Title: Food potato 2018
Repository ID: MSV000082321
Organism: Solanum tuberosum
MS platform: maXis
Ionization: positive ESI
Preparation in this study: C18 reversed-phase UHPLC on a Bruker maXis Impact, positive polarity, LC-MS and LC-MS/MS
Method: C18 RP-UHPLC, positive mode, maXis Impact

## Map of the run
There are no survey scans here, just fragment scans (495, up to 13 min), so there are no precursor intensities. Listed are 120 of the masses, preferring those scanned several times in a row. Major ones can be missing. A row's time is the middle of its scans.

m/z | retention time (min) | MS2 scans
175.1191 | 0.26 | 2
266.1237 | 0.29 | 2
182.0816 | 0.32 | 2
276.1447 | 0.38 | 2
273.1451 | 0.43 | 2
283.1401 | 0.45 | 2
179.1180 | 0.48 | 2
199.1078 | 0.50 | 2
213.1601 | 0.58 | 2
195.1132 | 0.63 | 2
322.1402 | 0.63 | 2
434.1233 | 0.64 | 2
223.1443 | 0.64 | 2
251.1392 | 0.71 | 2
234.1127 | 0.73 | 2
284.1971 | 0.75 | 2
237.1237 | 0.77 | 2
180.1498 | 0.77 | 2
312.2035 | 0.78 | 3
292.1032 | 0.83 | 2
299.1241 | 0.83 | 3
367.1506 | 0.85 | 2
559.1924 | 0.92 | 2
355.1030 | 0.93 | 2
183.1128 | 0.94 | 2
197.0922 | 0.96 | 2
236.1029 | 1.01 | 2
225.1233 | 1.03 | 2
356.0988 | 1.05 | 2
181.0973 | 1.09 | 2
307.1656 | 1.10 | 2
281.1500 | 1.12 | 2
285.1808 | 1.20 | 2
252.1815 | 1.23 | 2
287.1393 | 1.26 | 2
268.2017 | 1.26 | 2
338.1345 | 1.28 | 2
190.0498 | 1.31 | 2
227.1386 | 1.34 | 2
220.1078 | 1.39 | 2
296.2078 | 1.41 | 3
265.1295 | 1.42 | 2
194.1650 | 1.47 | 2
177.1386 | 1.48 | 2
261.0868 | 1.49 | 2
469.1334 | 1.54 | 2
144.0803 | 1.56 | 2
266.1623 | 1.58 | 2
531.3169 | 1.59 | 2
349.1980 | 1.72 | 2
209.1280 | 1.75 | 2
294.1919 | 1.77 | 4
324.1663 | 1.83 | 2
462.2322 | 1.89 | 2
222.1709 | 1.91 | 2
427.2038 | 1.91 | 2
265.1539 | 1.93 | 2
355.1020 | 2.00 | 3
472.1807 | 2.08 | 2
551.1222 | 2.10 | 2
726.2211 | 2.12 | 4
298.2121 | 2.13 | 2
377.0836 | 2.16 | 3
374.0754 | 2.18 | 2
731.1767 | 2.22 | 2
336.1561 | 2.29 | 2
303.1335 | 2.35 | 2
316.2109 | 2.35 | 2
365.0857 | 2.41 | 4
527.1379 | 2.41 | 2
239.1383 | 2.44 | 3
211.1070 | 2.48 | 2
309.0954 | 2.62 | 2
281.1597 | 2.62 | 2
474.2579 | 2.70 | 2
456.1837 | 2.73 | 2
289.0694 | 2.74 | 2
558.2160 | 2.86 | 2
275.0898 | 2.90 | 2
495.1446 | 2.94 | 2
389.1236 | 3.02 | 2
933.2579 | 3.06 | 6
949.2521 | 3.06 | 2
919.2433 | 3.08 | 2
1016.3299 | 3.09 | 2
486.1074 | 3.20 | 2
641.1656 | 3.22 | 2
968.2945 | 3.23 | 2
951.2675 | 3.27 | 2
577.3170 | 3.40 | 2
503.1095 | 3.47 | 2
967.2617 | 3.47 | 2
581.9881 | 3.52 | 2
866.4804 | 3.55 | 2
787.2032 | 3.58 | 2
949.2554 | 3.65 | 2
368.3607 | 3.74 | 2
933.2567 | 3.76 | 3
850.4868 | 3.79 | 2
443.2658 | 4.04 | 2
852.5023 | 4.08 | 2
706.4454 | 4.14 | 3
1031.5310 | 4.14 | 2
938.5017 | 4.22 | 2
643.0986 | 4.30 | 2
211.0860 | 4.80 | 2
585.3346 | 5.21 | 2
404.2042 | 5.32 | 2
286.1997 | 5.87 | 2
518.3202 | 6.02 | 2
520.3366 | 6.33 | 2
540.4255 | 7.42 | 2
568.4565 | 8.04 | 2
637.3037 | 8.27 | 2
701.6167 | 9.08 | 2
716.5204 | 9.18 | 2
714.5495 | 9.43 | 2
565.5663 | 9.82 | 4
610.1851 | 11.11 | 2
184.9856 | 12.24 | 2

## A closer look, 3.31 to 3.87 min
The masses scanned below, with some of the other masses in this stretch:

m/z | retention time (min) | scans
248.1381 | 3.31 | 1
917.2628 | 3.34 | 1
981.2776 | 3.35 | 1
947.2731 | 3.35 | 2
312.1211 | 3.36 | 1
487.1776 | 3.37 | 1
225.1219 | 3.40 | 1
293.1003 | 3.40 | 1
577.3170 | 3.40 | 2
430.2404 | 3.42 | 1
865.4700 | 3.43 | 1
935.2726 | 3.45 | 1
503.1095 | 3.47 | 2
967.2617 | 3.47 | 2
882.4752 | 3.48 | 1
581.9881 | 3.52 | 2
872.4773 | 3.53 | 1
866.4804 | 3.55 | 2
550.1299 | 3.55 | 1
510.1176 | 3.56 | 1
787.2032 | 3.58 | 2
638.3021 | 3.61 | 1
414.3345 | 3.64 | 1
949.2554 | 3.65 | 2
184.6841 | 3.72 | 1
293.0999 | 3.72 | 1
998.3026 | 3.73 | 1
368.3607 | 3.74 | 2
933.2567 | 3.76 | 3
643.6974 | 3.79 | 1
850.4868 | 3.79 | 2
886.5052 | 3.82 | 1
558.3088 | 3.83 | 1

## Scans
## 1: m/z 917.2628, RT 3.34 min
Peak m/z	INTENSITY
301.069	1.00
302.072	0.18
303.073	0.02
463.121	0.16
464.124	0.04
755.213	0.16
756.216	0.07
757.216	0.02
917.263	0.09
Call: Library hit: c1(C=CC(=O)OC2C(C)OC(OCC3OC(Oc4cc5c(OC6OC(CO)C(O)C(O)C6O)cccc5[o+]c4-c4cc(O)c(O)c(OC)c4)C(O)C(O)C3O)C(O)C2O)ccc(O)cc1; C43H49O22; [M]+. Isomers are not excluded.
Peak formulas, by exact mass: 301.069 C16H13O6+; 755.213 C37H39O17+ loss of C6H10O5; 917.263 C43H49O22+ (precursor)

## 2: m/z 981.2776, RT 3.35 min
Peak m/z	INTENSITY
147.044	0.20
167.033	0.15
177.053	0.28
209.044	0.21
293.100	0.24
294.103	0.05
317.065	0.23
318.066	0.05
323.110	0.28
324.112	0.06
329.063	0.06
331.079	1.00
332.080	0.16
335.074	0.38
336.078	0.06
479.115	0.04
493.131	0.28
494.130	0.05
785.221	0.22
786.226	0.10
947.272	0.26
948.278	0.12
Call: Tentative composition C44H53O25+. Estimated probability 0.63.
Peak formulas, by exact mass: 147.044 C9H7O2+; 167.033 C8H7O4+; 177.053 C10H9O3+; 209.044 C10H9O5+; 293.100 C15H17O6+; 317.065 C16H13O7+; 323.110 C16H19O7+; 329.063 C17H13O7+; 331.079 C17H15O7+; 335.074 C16H15O8+

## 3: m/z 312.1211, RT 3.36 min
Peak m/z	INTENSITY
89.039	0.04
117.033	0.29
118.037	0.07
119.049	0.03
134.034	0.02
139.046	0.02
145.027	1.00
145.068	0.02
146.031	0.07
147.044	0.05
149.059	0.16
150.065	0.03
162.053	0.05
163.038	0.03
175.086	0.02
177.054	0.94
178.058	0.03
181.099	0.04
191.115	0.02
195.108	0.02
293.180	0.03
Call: Ion formula C18H18NO4+; adduct and structure open. Estimated probability 1.00.
Peak formulas, by exact mass: 117.033 C8H5O+ loss of C10H13NO3; 145.027 C9H5O2+ loss of C9H13NO2; 147.044 C9H7O2+ loss of C9H11NO2; 149.059 C9H9O2+ loss of C9H9NO2; 162.053 C9H8NO2+ loss of C9H10O2; 177.054 C10H9O3+ loss of C8H9NO; 181.099 C14H13+ loss of C4H5NO4

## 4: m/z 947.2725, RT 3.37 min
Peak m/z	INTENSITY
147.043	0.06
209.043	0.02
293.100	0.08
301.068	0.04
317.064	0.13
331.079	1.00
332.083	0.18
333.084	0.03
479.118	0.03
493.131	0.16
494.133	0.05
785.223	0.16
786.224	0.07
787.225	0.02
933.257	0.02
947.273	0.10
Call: Likely formula C44H51O23 ([M]+, ion C44H51O23+). A better scan would help confirm this. Estimated probability 0.91.
Possible structures for C44H51O23 [M]+ (probability): 0.47 Malvidin-3-(p-coumaroyl)-rutinoside-5-glucoside, COc1cc(-c2[o+]c3cc(O)cc(OC4OC(CO)C(O)C(O)C4O)c3cc2OC2OC(COC3OC(C)C(OC(=O)C=Cc4ccc(O)cc4)C(O)C3O)C(O)C(O)C2O)cc(OC)c1O; 0.04 COc1cc(-c2[o+]c3cc(O)cc(OC4OC(CO)C(O)C(O)C4O)c3cc2OC2OC(COC3OC(C)C(O)C(O)C3O)C(O)C(OC(=O)C=Cc3ccc(O)cc3)C2O)cc(OC)c1O; 0.49 something else
Peak formulas, by exact mass: 147.043 C9H7O2+; 293.100 C15H17O6+; 317.064 C16H13O7+; 331.079 C17H15O7+; 785.223 C38H41O18+ loss of C6H10O5; 947.273 C44H51O23+ (precursor)

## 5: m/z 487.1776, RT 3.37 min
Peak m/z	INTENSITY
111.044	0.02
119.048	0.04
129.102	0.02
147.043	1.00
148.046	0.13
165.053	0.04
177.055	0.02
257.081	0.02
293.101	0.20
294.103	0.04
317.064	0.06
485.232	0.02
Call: Likely formula C22H30O12 ([M+H]+, ion C22H31O12+). Estimated probability 0.88.
Peak formulas, by exact mass: 147.043 C9H7O2+; 293.101 C15H17O6+ loss of C7H14O6

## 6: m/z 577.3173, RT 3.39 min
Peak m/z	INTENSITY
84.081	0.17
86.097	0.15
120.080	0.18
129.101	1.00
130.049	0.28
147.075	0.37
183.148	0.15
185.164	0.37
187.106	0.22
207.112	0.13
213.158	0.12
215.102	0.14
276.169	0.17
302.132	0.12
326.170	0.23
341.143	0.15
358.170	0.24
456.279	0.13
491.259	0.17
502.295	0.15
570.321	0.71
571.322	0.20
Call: By mass alone: 86.097 C5H12N+, 84.081 C5H10N+. Commonly read as 84.081 (lysine or pipecolate immonium), though other structures fit. No formula scored well. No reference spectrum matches.

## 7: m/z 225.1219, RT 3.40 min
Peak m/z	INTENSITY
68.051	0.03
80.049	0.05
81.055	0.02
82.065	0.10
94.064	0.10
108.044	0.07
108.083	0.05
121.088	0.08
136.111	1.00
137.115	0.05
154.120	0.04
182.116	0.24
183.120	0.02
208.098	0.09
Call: Likely formula C11H16N2O3 ([M+H]+, ion C11H17N2O3+). Estimated probability 0.99. Likely class: Carboxylic acids and derivatives.
Peak formulas, by exact mass: 80.049 C5H6N+ loss of C6H11NO3; 82.065 C5H8N+ loss of C6H9NO3; 94.064 C6H8N+ loss of C5H9NO3; 108.044 C6H6NO+ loss of C5H11NO2; 136.111 C9H14N+ loss of C2H3NO3; 182.116 C10H16NO2+ loss of HNCO; 208.098 C11H14NO3+ loss of NH3

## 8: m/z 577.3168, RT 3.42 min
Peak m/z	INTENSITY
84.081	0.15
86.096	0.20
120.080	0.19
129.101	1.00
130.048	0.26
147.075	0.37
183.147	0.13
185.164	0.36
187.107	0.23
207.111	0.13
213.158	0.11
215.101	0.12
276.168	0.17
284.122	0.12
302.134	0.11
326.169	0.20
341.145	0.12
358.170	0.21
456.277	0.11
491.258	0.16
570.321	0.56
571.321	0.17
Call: By mass alone: 86.096 C5H12N+, 84.081 C5H10N+. Commonly read as 86.096 (leucine or isoleucine immonium), 84.081 (lysine or pipecolate immonium), though other structures fit. No formula scored well. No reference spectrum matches.

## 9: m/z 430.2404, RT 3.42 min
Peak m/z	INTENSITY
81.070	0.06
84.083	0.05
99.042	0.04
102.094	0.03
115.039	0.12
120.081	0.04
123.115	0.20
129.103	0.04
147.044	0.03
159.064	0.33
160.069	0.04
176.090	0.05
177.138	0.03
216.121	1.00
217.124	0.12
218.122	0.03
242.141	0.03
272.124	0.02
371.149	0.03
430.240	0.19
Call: [M+H]+ of C21H35NO8, probably COC(=O)CCC(=O)OCCN1C(C)(C)CC(OC(=O)CCC(=O)OC)CC1(C)C. Estimated probability 0.78.
Possible structures for C21H35NO8 [M+H]+ (probability): 0.78 COC(=O)CCC(=O)OCCN1C(C)(C)CC(OC(=O)CCC(=O)OC)CC1(C)C; 0.22 something else
Peak formulas, by exact mass: 81.070 C6H9+; 115.039 C5H7O3+; 120.081 C8H10N+; 123.115 C9H15+; 159.064 C7H11O4+; 176.090 C7H14NO4+; 216.121 C10H18NO4+; 430.240 C21H36NO8+ (precursor)

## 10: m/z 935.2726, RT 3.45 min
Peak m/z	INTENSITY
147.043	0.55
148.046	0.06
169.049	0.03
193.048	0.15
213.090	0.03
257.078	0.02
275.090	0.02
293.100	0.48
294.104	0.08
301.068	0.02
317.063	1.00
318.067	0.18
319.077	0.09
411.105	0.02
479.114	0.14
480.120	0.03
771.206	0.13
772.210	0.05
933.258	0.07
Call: Tentative composition C43H51O23+. Estimated probability 0.58.
Peak formulas, by exact mass: 147.043 C9H7O2+; 193.048 C10H9O4+; 293.100 C15H17O6+; 317.063 C16H13O7+; 771.206 C37H39O18+ loss of C6H12O5

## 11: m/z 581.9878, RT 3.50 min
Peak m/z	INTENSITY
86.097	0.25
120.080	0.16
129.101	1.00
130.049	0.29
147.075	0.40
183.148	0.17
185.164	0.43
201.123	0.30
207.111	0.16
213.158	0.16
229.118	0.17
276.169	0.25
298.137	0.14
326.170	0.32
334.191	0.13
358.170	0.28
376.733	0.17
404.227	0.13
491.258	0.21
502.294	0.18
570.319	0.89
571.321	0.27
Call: By mass alone: 86.097 C5H12N+. Commonly read as 86.097 (leucine or isoleucine immonium), though other structures fit. No formula scored well. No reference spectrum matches.

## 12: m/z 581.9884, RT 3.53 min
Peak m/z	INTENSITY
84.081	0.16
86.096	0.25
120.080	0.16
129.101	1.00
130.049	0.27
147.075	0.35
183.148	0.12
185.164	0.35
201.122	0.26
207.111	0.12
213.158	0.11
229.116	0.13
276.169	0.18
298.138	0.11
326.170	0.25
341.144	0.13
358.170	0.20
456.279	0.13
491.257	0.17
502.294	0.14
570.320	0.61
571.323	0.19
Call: By mass alone: 86.096 C5H12N+, 84.081 C5H10N+. Commonly read as 86.096 (leucine or isoleucine immonium), 84.081 (lysine or pipecolate immonium), though other structures fit. No formula scored well. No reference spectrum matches.

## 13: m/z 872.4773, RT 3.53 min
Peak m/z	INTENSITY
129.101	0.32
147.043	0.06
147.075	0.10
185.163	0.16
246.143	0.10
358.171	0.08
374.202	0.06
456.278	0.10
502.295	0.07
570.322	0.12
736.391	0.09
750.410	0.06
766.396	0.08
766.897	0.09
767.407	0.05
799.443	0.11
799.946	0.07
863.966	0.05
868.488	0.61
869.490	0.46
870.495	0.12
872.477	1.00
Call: No formula scored well. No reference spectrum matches.

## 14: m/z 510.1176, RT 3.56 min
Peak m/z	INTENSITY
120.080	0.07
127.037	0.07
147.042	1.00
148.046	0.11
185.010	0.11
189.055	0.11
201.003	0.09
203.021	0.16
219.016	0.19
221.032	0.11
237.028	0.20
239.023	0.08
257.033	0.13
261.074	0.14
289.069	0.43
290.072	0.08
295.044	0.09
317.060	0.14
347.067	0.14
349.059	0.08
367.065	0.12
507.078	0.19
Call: Formula candidates: C29H20NO8+, score 0.17. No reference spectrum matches.

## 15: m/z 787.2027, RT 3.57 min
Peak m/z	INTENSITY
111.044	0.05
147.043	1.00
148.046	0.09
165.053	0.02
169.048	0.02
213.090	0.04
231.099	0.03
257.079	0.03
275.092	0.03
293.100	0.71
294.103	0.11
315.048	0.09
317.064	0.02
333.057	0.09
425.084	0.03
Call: Tentative composition C37H39O19+. Estimated probability 0.82.
Peak formulas, by exact mass: 111.044 C6H7O2+; 147.043 C9H7O2+; 293.100 C15H17O6+; 315.048 C16H11O7+

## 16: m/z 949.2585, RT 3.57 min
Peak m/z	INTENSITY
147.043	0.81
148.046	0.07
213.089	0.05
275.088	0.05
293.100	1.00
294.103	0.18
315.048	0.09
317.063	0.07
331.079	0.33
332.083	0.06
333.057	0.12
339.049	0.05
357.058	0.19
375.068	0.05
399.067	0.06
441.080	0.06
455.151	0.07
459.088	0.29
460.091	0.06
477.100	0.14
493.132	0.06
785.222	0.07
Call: Tentative composition C43H49O24+. Estimated probability 0.50.
Peak formulas, by exact mass: 147.043 C9H7O2+; 213.089 C14H13O2+; 293.100 C15H17O6+; 315.048 C16H11O7+; 317.063 C16H13O7+; 331.079 C17H15O7+; 339.049 C18H11O7+; 441.080 C22H17O10+; 785.222 C38H41O18+ loss of C5H8O6

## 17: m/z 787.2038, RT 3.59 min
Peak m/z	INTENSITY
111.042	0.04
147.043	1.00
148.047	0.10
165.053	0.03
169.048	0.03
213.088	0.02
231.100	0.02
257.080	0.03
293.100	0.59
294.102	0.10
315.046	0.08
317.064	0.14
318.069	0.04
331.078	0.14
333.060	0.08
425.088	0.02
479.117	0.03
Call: Tentative composition C37H39O19+. Estimated probability 0.82.
Peak formulas, by exact mass: 147.043 C9H7O2+; 293.100 C15H17O6+; 317.064 C16H13O7+; 333.060 C16H13O8+

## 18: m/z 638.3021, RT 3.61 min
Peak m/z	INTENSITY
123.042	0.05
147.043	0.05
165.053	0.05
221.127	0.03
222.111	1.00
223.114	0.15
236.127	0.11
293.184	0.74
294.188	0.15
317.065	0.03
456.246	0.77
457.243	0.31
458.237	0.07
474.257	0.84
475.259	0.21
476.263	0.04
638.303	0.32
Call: Likely formula C34H43N3O9 ([M+H]+, ion C34H44N3O9+). Estimated probability 0.71. Likely class: Phenols. A better scan would help confirm this.
Possible structures for C34H43N3O9 [M+H]+ (probability): 0.36 O=C(CCc1ccc(O)c(O)c1)NCCCCN(CCCNC(=O)CCc1ccc(O)c(O)c1)C(=O)CCc1ccc(O)c(O)c1; 0.64 something else
Peak formulas, by exact mass: 147.043 C9H7O2+; 165.053 C9H9O3+; 222.111 C12H16NO3+; 236.127 C13H18NO3+; 293.184 C16H25N2O3+; 458.237 C22H36NO9+ loss of C12H8N2; 638.303 C34H44N3O9+ (precursor)

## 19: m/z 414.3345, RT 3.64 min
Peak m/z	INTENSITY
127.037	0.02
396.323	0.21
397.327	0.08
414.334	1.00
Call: Ion formula C27H44NO2+; adduct and structure open. A better scan would help confirm this. Estimated probability 0.95.
Possible structures for C27H43NO2 [M+H]+ (probability): 0.22 CC1CCC2N(C1)CC1C3CC4C(CC=C5CC(O)CCC54C)C3CCC1C2(C)O; 0.08 CC1CCC2C(C)C3CC(O)C4=C5CCC6CC(O)CCC6(C)C5CC4C3CN2C1; 0.04 CC1CCC2C(C)C3CCC4=C5CCC6CC(O)CC(O)C6(C)C5CC4C3CN2C1; 0.66 something else
Peak formulas, by exact mass: 396.323 C27H42NO+ loss of H2O; 414.334 C27H44NO2+ (precursor)

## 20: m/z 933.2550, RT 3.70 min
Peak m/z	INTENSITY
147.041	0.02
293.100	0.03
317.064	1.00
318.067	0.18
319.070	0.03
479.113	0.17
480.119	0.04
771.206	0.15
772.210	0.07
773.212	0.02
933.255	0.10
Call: [M]+ of C43H49O23; probably Petunidin-3-coumaroyl rutinoside-5-glucoside, COc1cc(-c2[o+]c3cc(O)cc(OC4OC(CO)C(O)C(O)C4O)c3cc2OC2OC(COC3OC(C)C(OC(=O)C=Cc4ccc(O)cc4)C(O)C3O)C(O)C(O)C2O)cc(O)c1O or a near isomer. Estimated probability 0.77. Likely class: Flavonoids.
Peak formulas, by exact mass: 317.064 C16H13O7+; 771.206 C37H39O18+ loss of C6H10O5; 933.255 C43H49O23+ (precursor)

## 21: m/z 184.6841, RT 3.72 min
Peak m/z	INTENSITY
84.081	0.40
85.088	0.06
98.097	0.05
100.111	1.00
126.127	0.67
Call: No formula scored well. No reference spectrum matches.

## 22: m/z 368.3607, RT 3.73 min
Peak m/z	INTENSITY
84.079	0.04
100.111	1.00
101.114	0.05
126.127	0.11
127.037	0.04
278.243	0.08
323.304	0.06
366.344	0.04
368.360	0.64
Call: Likely formula C22H45N3O ([M+H]+, ion C22H46N3O+). Estimated probability 0.75.
Possible structures for C22H45N3O [M+H]+ (probability): 0.20 C=CCCCCCCCC(=O)N(CCCCN(C)C)CCCCN(C)C (in silico); 0.80 something else
Peak formulas, by exact mass: 100.111 C6H14N+; 126.127 C8H16N+; 323.304 C20H39N2O+ loss of C2H7N; 368.360 C22H46N3O+ (precursor)

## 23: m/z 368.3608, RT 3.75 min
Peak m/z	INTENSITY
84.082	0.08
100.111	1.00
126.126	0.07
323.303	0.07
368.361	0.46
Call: Likely formula C22H45N3O ([M+H]+, ion C22H46N3O+). Estimated probability 0.75.
Possible structures for C22H45N3O [M+H]+ (probability): 0.20 C=CCCCCCCCC(=O)N(CCCCN(C)C)CCCCN(C)C (in silico); 0.80 something else
Peak formulas, by exact mass: 84.082 C5H10N+; 100.111 C6H14N+; 126.126 C8H16N+; 323.303 C20H39N2O+ loss of C2H7N; 368.361 C22H46N3O+ (precursor)

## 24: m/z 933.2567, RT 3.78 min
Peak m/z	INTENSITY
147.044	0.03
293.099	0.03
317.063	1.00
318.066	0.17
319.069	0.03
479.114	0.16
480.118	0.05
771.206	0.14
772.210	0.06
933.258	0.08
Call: [M]+ of Petunidin-3-coumaroyl rutinoside-5-glucoside (C43H49O23); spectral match. COc1cc(-c2[o+]c3cc(O)cc(OC4OC(CO)C(O)C(O)C4O)c3cc2OC2OC(COC3OC(C)C(OC(=O)C=Cc4ccc(O)cc4)C(O)C3O)C(O)C(O)C2O)cc(O)c1O No standard was run, so an isomer is possible.
Peak formulas, by exact mass: 317.063 C16H13O7+; 933.258 C43H49O23+ (precursor)

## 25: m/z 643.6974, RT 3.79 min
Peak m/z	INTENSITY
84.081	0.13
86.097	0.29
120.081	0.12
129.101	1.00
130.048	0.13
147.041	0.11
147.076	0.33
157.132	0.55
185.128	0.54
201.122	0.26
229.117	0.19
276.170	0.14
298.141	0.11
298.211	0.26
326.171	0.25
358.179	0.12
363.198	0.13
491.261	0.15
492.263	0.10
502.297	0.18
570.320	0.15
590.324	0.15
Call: By mass alone: 86.097 C5H12N+, 84.081 C5H10N+. Commonly read as 86.097 (leucine or isoleucine immonium), though other structures fit. No formula scored well. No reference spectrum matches.

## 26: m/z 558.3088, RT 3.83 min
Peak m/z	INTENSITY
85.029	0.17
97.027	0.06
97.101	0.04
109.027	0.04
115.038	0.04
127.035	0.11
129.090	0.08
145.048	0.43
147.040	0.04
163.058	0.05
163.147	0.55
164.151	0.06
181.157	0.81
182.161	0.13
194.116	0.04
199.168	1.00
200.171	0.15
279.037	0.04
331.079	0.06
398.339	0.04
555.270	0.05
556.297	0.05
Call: Likely formula C24H44O13 ([M+NH4]+, ion C24H48NO13+). A better scan would help confirm this. Estimated probability 0.90.
Peak formulas, by exact mass: 85.029 C4H5O2+; 97.027 C5H5O2+; 97.101 C7H13+; 115.038 C5H7O3+; 129.090 C7H13O2+; 145.048 C6H9O4+; 163.147 C12H19+; 181.157 C12H21O+; 199.168 C12H23O2+

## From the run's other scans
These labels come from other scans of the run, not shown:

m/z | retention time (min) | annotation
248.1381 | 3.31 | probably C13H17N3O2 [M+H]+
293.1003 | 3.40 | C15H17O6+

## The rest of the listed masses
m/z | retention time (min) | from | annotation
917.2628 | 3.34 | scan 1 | putatively COc1cc(-c2[o+]c3cccc(OC4OC(CO)C(O)C(O)C4O)c3cc2OC2OC(COC3OC(C)C(OC(=O)C=Cc4ccc(O)cc4)C(O)C3O)C(O)C(O)C2O)cc(O)c1O or an isomer, C43H49O22 [M]+
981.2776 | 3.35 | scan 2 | tentatively C44H53O25+
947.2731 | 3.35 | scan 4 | probably C44H51O23 [M]+
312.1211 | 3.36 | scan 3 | C18H18NO4+
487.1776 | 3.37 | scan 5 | probably C22H30O12 [M+H]+
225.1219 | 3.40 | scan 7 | probably C11H16N2O3 [M+H]+
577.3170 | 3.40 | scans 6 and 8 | unknown
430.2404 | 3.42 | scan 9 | likely COC(=O)CCC(=O)OCCN1C(C)(C)CC(OC(=O)CCC(=O)OC)CC1(C)C, C21H35NO8 [M+H]+, usually a lab contaminant
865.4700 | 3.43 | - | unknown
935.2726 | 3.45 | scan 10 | tentatively C43H51O23+
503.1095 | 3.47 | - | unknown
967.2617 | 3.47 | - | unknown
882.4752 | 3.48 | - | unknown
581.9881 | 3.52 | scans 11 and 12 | unknown
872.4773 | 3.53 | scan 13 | unknown
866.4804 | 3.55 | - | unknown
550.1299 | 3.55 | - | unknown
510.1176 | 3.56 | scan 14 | unknown
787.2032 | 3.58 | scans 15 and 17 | tentatively C37H39O19+
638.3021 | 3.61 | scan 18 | probably C34H43N3O9 [M+H]+
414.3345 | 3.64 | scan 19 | probably C27H44NO2+
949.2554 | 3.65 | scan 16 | tentatively C43H49O24+
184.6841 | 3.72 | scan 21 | unknown
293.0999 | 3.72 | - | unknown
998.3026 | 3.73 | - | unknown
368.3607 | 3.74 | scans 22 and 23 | probably C22H45N3O [M+H]+
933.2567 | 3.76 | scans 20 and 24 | likely Petunidin-3-coumaroyl rutinoside-5-glucoside or an isomer, C43H49O23 [M]+
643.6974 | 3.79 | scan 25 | unknown
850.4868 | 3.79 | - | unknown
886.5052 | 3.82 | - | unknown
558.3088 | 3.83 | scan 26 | probably C24H44O13 [M+NH4]+